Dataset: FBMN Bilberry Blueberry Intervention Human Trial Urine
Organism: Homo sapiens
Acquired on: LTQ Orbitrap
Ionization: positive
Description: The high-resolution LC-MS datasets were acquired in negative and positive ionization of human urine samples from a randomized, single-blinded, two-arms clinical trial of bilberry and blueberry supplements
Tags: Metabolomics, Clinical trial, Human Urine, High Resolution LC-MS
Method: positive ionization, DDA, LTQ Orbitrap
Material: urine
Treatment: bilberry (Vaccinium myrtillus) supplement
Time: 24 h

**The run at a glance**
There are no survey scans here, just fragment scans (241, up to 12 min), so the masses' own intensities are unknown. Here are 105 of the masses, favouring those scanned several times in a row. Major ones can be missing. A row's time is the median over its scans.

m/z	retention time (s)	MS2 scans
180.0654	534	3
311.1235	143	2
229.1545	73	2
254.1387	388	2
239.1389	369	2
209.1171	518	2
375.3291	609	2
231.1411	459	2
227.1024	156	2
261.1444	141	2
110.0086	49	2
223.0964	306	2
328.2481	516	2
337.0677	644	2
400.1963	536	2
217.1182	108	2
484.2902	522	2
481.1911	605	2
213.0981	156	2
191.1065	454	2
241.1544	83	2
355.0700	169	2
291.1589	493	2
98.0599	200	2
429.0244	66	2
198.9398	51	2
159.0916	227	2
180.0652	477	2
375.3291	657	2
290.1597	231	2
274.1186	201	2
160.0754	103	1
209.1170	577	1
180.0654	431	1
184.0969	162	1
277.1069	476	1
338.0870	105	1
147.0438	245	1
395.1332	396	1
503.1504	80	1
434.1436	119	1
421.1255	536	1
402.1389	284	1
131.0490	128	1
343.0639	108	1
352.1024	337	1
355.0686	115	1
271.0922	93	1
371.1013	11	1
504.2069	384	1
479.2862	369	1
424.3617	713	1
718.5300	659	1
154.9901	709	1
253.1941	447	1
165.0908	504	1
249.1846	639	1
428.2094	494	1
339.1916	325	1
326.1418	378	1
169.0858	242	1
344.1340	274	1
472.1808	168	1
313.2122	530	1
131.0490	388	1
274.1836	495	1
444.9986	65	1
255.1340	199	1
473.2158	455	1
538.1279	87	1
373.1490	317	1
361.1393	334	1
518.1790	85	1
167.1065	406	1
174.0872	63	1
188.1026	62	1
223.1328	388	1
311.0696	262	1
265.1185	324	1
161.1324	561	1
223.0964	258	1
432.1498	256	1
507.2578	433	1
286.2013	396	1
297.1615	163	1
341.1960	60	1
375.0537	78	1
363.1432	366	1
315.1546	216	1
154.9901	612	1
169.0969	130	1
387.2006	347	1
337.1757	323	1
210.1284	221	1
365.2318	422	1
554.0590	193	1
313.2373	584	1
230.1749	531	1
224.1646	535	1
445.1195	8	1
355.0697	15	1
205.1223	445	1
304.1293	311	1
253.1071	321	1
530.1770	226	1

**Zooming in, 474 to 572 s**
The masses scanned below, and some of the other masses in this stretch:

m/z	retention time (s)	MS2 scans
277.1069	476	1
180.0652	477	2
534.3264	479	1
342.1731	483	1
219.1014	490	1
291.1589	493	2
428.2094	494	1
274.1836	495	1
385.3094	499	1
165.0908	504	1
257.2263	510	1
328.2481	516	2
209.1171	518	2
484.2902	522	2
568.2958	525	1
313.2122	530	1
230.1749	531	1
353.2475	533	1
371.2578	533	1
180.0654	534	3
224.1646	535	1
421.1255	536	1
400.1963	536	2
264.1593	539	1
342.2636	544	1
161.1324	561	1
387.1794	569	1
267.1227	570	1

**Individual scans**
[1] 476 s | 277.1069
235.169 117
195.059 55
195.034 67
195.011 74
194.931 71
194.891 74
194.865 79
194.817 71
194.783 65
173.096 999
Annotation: Tentative composition C15H17O5+. Confidence 0.89.
Peaks: 173.096 = C12H13O+

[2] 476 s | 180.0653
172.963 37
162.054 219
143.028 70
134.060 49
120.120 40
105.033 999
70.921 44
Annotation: [M+H]+ of C9H9NO3: Hippuric acid, O=C(O)CNC(=O)c1ccccc1. Confidence 0.90.
Candidates for C9H9NO3 [M+H]+, with the chance of each: Hippuric acid, O=C(O)CNC(=O)c1ccccc1 0.90; none of these 0.10
Peaks: 105.033 = C7H5O+ benzoyl; 134.060 = C8H8NO+; 162.054 = C9H8NO2+

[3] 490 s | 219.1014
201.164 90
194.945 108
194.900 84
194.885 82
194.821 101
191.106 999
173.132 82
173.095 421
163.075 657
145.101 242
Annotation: The ion is C13H15O3+. Confidence 1.00.
Candidates for C13H16O4 [M+H-H2O]+, with the chance of each: Ibuprofen carboxy acid, CC(Cc1ccc(C(C)C(=O)O)cc1)C(=O)O 0.24; none of these 0.76
Peaks: 145.101 = C11H13+; 163.075 = C10H11O2+; 173.095 = C12H13O+; 191.106 = C12H15O2+

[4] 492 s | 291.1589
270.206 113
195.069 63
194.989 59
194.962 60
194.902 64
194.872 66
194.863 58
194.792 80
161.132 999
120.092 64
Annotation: Tentative composition C17H23O4+. Confidence 0.79.
Peaks: 161.132 = C12H17+

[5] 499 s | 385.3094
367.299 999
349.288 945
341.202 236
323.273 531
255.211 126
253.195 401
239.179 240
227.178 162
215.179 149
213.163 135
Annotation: Tentative composition C26H41O2+. Confidence 0.84.
Peaks: 213.163 = C16H21+; 215.179 = C16H23+; 227.178 = C17H23+; 239.179 = C18H23+; 253.195 = C19H25+; 323.273 = C24H35+; 349.288 = C26H37+; 367.299 = C26H39O+

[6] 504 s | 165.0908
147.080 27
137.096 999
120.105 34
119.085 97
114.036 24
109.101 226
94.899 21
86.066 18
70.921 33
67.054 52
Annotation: The ion is C10H13O2+. Confidence 1.00.
Peaks: 67.054 = C5H7+; 109.101 = C8H13+; 119.085 = C9H11+; 137.096 = C9H13O+

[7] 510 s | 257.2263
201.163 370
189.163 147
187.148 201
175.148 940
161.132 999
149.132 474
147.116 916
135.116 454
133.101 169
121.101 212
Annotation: The ion is C19H29+. Confidence 1.00.
Candidates, with the chance of each: Androstane-3,17-diol, CC12CCC3C(CCC4CC(O)CCC43C)C1CCC2O as [M+H-2H2O]+ 0.16; CC12CCCC1C1CC=C3CC(O)CCC3(C)C1CC2 as [M+H-H2O]+ 0.09; CC12CCCC=C1CCC1C2CCC2(C)C(O)CCC12 as [M+H-H2O]+ 0.09; none of these 0.66
Peaks: 121.101 = C9H13+; 133.101 = C10H13+; 135.116 = C10H15+; 147.116 = C11H15+; 149.132 = C11H17+; 161.132 = C12H17+; 175.148 = C13H19+; 187.148 = C14H19+; 189.163 = C14H21+; 201.163 = C15H21+

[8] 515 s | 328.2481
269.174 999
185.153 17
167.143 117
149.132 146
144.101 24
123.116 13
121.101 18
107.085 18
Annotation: The ion is C18H34NO4+. Confidence 1.00.
Peaks: 149.132 = C11H17+; 167.143 = C11H19O+; 269.174 = C15H25O4+

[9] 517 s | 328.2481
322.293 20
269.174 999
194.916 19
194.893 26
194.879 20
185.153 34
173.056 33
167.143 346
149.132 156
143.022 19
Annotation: The ion is C18H34NO4+. Confidence 1.00.
Peaks: 149.132 = C11H17+; 167.143 = C11H19O+; 269.174 = C15H25O4+

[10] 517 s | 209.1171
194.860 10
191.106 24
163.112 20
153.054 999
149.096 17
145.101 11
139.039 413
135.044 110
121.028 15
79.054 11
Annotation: The ion is C12H17O3+. Confidence 1.00.
Peaks: 135.044 = C8H7O2+; 139.039 = C7H7O3+; 153.054 = C8H9O3+

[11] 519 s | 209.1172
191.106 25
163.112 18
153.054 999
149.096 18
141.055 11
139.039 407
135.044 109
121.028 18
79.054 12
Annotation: The ion is C12H17O3+. Confidence 1.00.
Peaks: 135.044 = C8H7O2+; 139.039 = C7H7O3+; 153.054 = C8H9O3+

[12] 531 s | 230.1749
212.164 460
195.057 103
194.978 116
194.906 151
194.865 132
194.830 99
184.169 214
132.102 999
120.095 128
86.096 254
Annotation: Likely formula C12H23NO3 ([M+H]+, ion C12H24NO3+). Confidence 0.98.
Candidates for C12H23NO3 [M+H]+, with the chance of each: 2-(hexanoylamino)-3-methylpentanoic acid, CCCCCC(=O)NC(C(=O)O)C(C)CC (in silico) 0.14; none of these 0.86
Peaks: 86.096 = C5H12N+; 132.102 = C6H14NO2+; 184.169 = C11H22NO+; 212.164 = C12H22NO2+

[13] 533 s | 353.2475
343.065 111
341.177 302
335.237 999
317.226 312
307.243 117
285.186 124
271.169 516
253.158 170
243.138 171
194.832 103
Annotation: The ion is C24H33O2+. Confidence 0.99.
Peaks: 243.138 = C16H19O2+; 253.158 = C18H21O+; 271.169 = C18H23O2+; 317.226 = C24H29+; 335.237 = C24H31O+

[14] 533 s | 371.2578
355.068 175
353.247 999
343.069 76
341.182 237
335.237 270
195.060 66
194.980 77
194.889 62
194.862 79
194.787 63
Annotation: The ion is C24H35O3+. Confidence 0.98.
Peaks: 335.237 = C24H31O+; 353.247 = C24H33O2+

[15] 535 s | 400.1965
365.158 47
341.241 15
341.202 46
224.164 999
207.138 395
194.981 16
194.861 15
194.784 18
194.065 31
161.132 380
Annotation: The ion is C19H30NO8+. Confidence 0.92.
Peaks: 161.132 = C12H17+; 207.138 = C13H19O2+; 224.164 = C13H22NO2+; 365.158 = C19H25O7+

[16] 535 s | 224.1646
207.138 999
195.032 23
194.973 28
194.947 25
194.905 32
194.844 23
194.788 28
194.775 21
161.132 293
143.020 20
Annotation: The ion is C13H22NO2+. Confidence 0.96.
Peaks: 161.132 = C12H17+; 207.138 = C13H19O2+

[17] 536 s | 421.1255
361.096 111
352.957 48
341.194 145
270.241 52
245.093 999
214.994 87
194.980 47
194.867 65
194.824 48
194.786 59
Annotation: Likely formula C19H26O8 ([M+K]+, ion C19H26KO8+). Confidence 0.79. Class: Organooxygen compounds. Another ion of the same compound would help confirm this.
Peaks: 214.994 = C6H8KO6+; 245.093 = C13H18KO2+

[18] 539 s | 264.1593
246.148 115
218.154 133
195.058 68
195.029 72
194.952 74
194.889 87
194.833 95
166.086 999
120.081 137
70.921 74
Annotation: Likely formula C15H21NO3 ([M+H]+, ion C15H22NO3+). Confidence 0.99.
Candidates for C15H21NO3 [M+H]+, with the chance of each: 2-(4-methylpentanoylamino)-3-phenylpropanoic acid, CC(C)CCC(=O)NC(Cc1ccccc1)C(=O)O 0.30; Phe-C6:0, CCCCCC(=O)NC(Cc1ccccc1)C(=O)O 0.13; none of these 0.57
Peaks: 120.081 = C8H10N+; 166.086 = C9H12NO2+; 218.154 = C14H20NO+; 246.148 = C15H20NO2+

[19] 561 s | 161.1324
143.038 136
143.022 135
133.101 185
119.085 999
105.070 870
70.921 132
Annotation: The ion is C12H17+. Confidence 1.00.
Candidates for C12H18O [M+H-H2O]+, with the chance of each: 1-ethenyl-2-methyl-5-prop-1-en-2-ylcyclohex-2-en-1-ol, C=CC1(O)CC(C(=C)C)CC=C1C 0.13; CC1(C)C2CC=C(C3(O)CC3)C1C2 0.07; 3-(6,6-dimethyl-2-bicyclo[3.1.1]hept-2-enyl)prop-2-en-1-ol, CC1(C)C2CC=C(C=CCO)C1C2 0.04; 4,7-dimethyl-2,3,4,4a,5,6-hexahydronaphthalen-2-ol, CC1=CC2=CC(O)CC(C)C2CC1 0.03; none of these 0.73
Peaks: 105.070 = C8H9+; 119.085 = C9H11+; 133.101 = C10H13+

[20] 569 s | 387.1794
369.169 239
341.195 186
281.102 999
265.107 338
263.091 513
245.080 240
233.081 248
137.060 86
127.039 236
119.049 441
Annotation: Tentative composition C22H27O6+. Confidence 0.85.
Peaks: 119.049 = C8H7O+; 127.039 = C6H7O3+; 137.060 = C8H9O2+; 233.081 = C13H13O4+; 245.080 = C14H13O4+; 263.091 = C14H15O5+; 265.107 = C14H17O5+; 281.102 = C14H17O6+; 369.169 = C22H25O5+

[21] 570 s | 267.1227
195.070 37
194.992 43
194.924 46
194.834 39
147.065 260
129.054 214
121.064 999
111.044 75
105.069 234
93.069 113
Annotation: The ion is C14H19O5+. Confidence 0.99.
Peaks: 93.069 = C7H9+; 105.069 = C8H9+; 111.044 = C6H7O2+; 121.064 = C8H9O+; 129.054 = C6H9O3+; 147.065 = C6H11O4+

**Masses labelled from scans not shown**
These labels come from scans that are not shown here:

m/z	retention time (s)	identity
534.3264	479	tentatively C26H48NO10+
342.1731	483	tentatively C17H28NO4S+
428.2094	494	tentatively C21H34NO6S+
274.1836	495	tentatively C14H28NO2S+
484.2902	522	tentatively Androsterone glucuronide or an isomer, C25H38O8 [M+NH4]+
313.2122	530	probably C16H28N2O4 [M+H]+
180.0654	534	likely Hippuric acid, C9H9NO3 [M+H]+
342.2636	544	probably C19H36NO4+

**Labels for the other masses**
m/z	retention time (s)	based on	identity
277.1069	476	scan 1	tentatively C15H17O5+
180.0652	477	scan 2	Hippuric acid, C9H9NO3 [M+H]+
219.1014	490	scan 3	C13H15O3+
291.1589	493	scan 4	tentatively C17H23O4+
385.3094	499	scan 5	tentatively C26H41O2+
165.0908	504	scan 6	C10H13O2+
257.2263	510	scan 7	C19H29+
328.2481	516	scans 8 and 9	C18H34NO4+
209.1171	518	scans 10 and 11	C12H17O3+
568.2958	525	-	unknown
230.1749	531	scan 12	probably C12H23NO3 [M+H]+
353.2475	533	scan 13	C24H33O2+
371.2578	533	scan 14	C24H35O3+
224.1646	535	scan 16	C13H22NO2+
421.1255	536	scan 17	probably C19H26O8 [M+K]+
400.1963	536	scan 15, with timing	probably [M+NH4]+ of the molecule that gives 421.1255 (C19H26O8)
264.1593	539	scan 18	probably C15H21NO3 [M+H]+
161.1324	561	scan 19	C12H17+
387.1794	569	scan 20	tentatively C22H27O6+
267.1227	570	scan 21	C14H19O5+

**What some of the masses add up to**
- At 536 s, 2 masses probably come from one molecule, C19H26O8: 421.1255 [M+K]+ and 400.1963 [M+NH4]+.